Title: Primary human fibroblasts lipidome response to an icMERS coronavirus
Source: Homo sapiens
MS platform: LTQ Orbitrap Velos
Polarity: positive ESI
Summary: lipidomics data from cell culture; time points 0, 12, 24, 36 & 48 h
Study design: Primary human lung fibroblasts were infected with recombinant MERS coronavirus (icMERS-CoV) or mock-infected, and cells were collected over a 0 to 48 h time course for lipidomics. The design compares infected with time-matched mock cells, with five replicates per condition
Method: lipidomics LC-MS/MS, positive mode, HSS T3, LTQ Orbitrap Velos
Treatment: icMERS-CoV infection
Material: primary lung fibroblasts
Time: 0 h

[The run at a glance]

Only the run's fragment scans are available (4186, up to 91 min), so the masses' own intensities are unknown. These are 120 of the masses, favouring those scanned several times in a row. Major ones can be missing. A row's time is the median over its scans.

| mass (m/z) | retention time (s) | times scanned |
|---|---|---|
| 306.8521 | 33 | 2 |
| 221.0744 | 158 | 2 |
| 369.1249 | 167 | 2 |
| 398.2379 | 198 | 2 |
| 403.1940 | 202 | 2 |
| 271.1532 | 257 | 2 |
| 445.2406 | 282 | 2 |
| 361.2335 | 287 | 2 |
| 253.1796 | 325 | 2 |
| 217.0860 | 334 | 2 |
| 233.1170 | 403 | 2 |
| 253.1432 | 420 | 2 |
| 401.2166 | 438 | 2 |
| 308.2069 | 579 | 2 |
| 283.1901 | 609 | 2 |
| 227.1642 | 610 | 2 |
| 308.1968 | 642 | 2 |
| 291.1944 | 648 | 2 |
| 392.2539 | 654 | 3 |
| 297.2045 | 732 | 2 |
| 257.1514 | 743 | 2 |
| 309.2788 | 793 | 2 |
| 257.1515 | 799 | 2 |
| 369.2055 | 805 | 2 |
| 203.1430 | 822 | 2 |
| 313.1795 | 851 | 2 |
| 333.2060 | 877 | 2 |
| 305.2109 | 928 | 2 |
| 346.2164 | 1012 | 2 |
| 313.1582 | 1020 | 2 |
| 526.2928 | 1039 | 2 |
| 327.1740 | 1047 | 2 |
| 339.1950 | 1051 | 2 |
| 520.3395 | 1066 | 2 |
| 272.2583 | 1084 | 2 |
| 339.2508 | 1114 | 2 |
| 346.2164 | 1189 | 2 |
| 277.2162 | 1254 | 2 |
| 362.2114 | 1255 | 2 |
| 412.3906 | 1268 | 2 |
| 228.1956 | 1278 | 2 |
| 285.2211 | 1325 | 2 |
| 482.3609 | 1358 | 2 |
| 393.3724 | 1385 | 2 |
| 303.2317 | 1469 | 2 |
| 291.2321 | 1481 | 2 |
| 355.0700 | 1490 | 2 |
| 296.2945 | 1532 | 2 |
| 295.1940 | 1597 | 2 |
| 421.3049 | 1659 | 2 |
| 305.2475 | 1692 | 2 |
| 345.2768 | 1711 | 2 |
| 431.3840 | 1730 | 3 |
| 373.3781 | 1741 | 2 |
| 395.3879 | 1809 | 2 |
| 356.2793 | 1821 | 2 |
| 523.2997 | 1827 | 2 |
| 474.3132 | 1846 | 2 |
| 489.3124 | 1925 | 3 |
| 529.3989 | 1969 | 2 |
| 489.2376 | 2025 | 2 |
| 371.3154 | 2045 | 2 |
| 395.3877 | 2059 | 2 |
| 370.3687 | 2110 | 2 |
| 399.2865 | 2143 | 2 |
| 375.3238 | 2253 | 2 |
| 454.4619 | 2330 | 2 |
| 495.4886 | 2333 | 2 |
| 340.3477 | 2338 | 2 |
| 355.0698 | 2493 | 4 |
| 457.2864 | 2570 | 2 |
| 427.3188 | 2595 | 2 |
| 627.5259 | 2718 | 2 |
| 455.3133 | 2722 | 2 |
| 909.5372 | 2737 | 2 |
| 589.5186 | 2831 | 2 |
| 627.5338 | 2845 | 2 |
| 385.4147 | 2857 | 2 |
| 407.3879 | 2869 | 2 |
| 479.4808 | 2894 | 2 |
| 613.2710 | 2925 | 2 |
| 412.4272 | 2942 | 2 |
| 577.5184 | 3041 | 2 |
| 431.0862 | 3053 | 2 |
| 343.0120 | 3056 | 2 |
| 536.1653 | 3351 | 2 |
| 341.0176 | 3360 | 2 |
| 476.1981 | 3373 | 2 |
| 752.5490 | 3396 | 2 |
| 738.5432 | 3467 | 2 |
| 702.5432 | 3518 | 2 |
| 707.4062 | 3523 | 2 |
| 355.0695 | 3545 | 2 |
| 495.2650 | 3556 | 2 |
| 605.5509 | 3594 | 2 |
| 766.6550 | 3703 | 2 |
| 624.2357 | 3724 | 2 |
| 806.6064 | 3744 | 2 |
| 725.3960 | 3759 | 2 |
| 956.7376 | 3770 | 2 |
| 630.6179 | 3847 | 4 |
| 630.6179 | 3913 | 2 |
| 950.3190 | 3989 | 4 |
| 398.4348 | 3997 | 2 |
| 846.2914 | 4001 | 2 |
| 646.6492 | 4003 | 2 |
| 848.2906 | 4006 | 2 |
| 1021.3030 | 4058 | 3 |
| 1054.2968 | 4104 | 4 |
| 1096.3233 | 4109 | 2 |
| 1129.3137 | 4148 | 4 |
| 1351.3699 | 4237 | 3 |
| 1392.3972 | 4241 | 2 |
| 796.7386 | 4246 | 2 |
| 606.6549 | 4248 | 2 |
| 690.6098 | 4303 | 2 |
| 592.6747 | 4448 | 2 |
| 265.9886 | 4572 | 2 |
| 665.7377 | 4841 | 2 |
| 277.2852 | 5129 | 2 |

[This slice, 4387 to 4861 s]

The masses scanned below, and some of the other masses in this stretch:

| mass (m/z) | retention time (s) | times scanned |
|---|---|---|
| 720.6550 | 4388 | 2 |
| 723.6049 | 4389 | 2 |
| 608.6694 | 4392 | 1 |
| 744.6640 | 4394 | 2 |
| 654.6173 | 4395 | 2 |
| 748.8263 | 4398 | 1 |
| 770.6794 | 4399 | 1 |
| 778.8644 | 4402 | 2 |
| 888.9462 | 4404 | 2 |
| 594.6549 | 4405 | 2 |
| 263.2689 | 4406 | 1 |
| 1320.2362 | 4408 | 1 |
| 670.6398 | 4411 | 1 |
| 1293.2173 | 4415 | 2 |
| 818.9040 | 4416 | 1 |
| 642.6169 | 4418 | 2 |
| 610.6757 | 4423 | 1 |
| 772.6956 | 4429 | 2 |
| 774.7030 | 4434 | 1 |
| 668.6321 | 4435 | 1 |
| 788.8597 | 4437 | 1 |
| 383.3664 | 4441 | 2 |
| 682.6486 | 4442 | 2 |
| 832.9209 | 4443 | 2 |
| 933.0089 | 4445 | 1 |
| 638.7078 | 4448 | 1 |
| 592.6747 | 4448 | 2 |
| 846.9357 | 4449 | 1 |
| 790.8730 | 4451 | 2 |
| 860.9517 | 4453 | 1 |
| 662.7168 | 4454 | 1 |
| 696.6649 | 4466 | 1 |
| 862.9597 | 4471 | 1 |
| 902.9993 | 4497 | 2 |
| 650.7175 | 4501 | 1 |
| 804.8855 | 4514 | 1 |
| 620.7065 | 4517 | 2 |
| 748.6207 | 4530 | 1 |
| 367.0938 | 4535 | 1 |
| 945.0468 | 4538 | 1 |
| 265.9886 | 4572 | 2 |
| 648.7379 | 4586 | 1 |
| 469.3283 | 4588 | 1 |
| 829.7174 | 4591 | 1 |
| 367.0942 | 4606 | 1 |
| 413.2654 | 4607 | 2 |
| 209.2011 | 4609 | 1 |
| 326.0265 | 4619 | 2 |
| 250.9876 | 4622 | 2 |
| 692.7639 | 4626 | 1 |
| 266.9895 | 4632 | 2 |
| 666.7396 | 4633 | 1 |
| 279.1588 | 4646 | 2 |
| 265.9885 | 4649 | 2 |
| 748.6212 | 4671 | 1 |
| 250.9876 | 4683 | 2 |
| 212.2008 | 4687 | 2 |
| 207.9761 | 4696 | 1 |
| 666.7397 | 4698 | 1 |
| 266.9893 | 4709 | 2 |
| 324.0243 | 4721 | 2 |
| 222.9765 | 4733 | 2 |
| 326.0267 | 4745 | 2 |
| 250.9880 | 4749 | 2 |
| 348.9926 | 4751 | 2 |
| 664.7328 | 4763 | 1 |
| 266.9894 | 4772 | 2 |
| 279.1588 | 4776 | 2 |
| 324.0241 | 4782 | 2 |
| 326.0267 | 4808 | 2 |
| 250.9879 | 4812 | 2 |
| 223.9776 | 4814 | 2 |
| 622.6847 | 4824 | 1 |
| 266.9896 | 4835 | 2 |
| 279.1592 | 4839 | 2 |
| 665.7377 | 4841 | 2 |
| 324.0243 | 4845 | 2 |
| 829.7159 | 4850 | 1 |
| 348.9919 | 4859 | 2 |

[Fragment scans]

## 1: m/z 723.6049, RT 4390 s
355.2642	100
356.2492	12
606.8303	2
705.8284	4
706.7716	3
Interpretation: A weak lead: CE 22:4, C49H80O2, [M+Na]+. A better scan would help confirm this.
Peaks:
- m/z 355.2642 C24H35O2+
- m/z 356.2492 C27H32+•

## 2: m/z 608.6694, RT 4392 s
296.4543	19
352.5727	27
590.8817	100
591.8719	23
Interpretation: Tentative composition C41H86NO+. A better scan would help confirm this.

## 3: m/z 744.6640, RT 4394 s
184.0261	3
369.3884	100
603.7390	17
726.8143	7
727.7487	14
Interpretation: Tentative composition C51H86NO2+. A better scan would help confirm this. Much of the strong signal is not assigned to this ion.

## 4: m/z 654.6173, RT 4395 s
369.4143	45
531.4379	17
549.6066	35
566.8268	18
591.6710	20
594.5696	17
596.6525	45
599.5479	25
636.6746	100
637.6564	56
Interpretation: Likely inorganic or metal-containing ion.

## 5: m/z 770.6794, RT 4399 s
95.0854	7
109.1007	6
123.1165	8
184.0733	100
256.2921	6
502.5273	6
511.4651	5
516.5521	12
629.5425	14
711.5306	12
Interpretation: By mass alone: 123.1165 C9H15+, 109.1007 C8H13+, 95.0854 C7H11+.

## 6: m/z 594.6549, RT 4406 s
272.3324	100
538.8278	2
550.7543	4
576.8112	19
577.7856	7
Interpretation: Ion formula C40H84NO+; adduct and structure open. A better scan would help confirm this.

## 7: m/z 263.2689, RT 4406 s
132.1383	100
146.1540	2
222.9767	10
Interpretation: Tentative composition C14H35N2O2+.
Peaks:
- m/z 132.1383 C7H18NO+

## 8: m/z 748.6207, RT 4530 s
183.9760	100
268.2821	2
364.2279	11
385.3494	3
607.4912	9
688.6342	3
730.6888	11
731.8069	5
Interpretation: Candidate ion formulas, none certain: C42H87NO7P+, score 0.36.

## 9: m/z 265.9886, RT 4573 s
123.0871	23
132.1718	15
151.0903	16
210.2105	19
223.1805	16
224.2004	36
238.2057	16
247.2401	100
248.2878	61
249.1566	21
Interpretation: Likely inorganic or metal-containing ion. A better scan would help confirm this.

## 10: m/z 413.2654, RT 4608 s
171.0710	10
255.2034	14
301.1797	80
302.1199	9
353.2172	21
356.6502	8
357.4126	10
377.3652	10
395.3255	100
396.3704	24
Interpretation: Tentative composition C24H38NaO4+.

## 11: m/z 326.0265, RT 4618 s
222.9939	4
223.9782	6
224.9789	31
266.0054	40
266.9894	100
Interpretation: Candidate ion formulas, none certain: C14H7F3NO5+, score 0.31. Losses from the precursor: C2H4O2 to 266.0054.

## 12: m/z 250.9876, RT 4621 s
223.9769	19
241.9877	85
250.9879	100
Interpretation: Likely inorganic or metal-containing ion.

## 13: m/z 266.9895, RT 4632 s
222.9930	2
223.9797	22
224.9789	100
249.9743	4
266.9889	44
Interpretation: Likely inorganic or metal-containing ion.

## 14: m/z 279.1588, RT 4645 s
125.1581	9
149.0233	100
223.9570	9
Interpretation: Ion C16H23O4+, likely [M+H]+ of C16H22O4; structure open. Class: Benzene and substituted derivatives.
Peaks:
- m/z 149.0233 C8H5O3+

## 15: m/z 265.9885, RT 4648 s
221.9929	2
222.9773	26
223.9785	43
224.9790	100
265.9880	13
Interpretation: Likely inorganic or metal-containing ion.

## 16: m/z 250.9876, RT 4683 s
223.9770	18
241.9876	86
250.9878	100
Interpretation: Likely inorganic or metal-containing ion.

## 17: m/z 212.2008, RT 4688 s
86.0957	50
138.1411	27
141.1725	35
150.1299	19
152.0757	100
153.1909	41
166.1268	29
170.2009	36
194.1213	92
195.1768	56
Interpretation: Ion C13H26NO+, likely [M+H]+ of C13H25NO; structure open. Much of the strong signal is not assigned to this ion.

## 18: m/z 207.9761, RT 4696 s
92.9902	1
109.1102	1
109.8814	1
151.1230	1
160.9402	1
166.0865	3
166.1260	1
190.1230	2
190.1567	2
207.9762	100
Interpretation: No annotation.

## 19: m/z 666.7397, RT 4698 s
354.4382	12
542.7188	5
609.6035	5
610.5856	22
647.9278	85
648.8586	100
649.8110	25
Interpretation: Likely inorganic or metal-containing ion.

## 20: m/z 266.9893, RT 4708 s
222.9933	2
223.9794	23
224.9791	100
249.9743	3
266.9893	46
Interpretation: Likely inorganic or metal-containing ion.

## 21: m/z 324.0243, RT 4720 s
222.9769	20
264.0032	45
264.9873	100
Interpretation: Candidate ion formulas, none certain: C11H12NNaO7P+, score 0.30. Losses from the precursor: C2H4O2 to 264.0032.

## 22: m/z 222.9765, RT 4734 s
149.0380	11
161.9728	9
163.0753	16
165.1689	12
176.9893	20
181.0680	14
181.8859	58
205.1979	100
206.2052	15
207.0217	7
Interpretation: Likely inorganic or metal-containing ion. A better scan would help confirm this.

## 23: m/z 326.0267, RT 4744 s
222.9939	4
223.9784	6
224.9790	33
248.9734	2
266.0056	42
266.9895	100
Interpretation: Candidate ion formulas, none certain: C14H7F3NO5+, score 0.33. Losses from the precursor: C2H4O2 to 266.0056.

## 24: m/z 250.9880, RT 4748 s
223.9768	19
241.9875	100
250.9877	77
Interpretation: Likely inorganic or metal-containing ion. A better scan would help confirm this.

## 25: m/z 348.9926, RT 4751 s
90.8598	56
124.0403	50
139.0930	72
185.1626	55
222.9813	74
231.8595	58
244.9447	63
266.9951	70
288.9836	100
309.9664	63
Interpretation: Likely inorganic or metal-containing ion.

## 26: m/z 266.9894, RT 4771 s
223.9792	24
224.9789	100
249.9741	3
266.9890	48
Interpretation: Likely inorganic or metal-containing ion.

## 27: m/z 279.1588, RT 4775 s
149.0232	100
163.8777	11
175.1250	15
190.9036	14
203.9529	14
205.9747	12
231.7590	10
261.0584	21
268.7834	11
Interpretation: Ion C16H23O4+, likely [M+H]+ of C16H22O4; structure open.

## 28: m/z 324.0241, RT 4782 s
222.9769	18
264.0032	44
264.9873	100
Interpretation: Candidate ion formulas, none certain: C11H12NNaO7P+, score 0.44. Losses from the precursor: C2H4O2 to 264.0032.

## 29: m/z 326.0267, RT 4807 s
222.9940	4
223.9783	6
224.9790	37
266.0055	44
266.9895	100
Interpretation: Candidate ion formulas, none certain: C14H7F3NO5+, score 0.35. Losses from the precursor: C2H4O2 to 266.0055.

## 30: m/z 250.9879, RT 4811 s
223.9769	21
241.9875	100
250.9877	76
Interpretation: Likely inorganic or metal-containing ion.

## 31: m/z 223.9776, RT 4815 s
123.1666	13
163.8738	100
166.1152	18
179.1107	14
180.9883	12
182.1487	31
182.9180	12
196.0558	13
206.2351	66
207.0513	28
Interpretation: Likely inorganic or metal-containing ion. A better scan would help confirm this.

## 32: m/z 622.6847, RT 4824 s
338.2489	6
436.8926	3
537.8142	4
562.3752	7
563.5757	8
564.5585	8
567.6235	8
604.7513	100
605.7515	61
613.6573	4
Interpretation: Likely inorganic or metal-containing ion.

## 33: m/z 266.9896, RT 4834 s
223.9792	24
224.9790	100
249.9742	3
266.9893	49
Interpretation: Likely inorganic or metal-containing ion.

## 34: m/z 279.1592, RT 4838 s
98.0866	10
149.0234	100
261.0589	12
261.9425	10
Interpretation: Ion C16H23O4+, likely [M+H]+ of C16H22O4; structure open. Class: Benzene and substituted derivatives.
Peaks:
- m/z 149.0234 C8H5O3+

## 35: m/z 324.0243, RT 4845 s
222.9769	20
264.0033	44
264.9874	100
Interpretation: Candidate ion formulas, none certain: C8H16KNO8P+, score 0.73. The first would be C8H16NO8P as [M+K]+. Assuming C8H16KNO8P+: fragments: 264.9874 C6H11KO7P+, 264.0033 C6H12KNO6P+, 222.9769 C4H9KO6P+. Losses from the precursor: C2H4O2 to 264.0033.

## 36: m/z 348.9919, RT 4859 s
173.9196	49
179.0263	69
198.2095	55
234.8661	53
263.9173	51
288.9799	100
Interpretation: Likely inorganic or metal-containing ion.

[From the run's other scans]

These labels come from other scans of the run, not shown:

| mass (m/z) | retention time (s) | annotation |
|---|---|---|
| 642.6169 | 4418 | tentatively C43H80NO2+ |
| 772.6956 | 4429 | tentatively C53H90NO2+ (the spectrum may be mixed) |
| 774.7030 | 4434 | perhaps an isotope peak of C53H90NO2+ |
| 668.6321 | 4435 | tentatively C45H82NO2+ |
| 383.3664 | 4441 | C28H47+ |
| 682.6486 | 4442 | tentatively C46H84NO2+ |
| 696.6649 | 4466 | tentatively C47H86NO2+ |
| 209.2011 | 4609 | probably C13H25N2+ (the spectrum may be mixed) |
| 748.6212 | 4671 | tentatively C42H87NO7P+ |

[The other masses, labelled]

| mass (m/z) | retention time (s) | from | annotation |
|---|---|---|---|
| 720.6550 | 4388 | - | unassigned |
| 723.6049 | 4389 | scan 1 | tentatively CE 22:4, C49H80O2 [M+Na]+ |
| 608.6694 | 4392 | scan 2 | tentatively C41H86NO+ |
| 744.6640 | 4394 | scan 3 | tentatively C51H86NO2+ (the spectrum may be mixed) |
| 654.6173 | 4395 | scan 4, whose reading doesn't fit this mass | unassigned |
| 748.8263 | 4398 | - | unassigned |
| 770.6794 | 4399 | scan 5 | unassigned |
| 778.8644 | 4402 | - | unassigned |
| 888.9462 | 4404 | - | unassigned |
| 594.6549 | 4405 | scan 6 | probably C40H84NO+ |
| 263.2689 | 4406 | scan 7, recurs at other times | tentatively C14H35N2O2+ (perhaps background, or a peak's tail) |
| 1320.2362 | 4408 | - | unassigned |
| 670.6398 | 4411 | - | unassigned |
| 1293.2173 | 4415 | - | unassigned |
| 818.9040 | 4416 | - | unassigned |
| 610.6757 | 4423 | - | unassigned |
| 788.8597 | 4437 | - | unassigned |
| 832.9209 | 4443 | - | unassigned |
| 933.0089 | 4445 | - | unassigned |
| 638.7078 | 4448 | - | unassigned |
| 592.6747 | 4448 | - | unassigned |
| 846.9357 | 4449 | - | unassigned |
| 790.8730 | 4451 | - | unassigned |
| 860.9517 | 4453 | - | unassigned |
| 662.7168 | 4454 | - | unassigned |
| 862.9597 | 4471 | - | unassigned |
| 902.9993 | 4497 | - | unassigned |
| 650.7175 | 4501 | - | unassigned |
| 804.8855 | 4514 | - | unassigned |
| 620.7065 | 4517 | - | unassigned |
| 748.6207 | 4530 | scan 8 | unassigned |
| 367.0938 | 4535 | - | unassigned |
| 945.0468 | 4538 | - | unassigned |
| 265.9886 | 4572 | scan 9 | probably an inorganic or metal-containing ion |
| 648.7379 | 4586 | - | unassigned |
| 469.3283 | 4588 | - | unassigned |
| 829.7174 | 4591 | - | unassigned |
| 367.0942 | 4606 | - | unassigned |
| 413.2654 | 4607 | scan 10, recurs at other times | tentatively C24H38NaO4+ (perhaps background, or a peak's tail) |
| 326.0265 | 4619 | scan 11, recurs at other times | unassigned (perhaps background, or a peak's tail) |
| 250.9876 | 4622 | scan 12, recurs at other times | probably an inorganic or metal-containing ion (perhaps background, or a peak's tail) |
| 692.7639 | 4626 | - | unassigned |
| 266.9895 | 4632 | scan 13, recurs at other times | probably an inorganic or metal-containing ion (perhaps background, or a peak's tail) |
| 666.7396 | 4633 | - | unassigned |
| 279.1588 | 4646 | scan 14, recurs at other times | probably C16H22O4 [M+H]+ (perhaps background, or a peak's tail) |
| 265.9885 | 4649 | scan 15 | probably an inorganic or metal-containing ion |
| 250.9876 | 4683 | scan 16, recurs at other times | probably an inorganic or metal-containing ion (perhaps background, or a peak's tail) |
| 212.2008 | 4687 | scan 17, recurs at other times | probably C13H25NO [M+H]+ (the spectrum may be mixed) (perhaps background, or a peak's tail) |
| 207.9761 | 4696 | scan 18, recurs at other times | unassigned (perhaps background, or a peak's tail) |
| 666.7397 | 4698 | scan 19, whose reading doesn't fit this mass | unassigned |
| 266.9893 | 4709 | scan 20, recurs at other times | probably an inorganic or metal-containing ion (perhaps background, or a peak's tail) |
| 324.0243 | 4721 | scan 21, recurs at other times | unassigned (perhaps background, or a peak's tail) |
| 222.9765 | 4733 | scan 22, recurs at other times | probably an inorganic or metal-containing ion (perhaps background, or a peak's tail) |
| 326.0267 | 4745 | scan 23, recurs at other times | unassigned (perhaps background, or a peak's tail) |
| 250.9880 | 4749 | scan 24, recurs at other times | probably an inorganic or metal-containing ion (perhaps background, or a peak's tail) |
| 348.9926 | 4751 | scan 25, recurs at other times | probably an inorganic or metal-containing ion (perhaps background, or a peak's tail) |
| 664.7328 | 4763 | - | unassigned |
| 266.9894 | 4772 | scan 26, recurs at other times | probably an inorganic or metal-containing ion (perhaps background, or a peak's tail) |
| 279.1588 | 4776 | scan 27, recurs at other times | probably C16H22O4 [M+H]+ (perhaps background, or a peak's tail) |
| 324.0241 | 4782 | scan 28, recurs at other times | unassigned (perhaps background, or a peak's tail) |
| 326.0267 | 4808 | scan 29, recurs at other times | unassigned (perhaps background, or a peak's tail) |
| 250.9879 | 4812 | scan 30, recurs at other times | probably an inorganic or metal-containing ion (perhaps background, or a peak's tail) |
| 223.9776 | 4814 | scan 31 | probably an inorganic or metal-containing ion |
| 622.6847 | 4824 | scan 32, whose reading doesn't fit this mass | unassigned |
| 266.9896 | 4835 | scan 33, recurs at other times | probably an inorganic or metal-containing ion (perhaps background, or a peak's tail) |
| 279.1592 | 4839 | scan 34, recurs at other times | probably C16H22O4 [M+H]+ (perhaps background, or a peak's tail) |
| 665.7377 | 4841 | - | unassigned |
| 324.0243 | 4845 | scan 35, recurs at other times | unassigned (perhaps background, or a peak's tail) |
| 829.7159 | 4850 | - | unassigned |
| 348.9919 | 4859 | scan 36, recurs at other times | probably an inorganic or metal-containing ion (perhaps background, or a peak's tail) |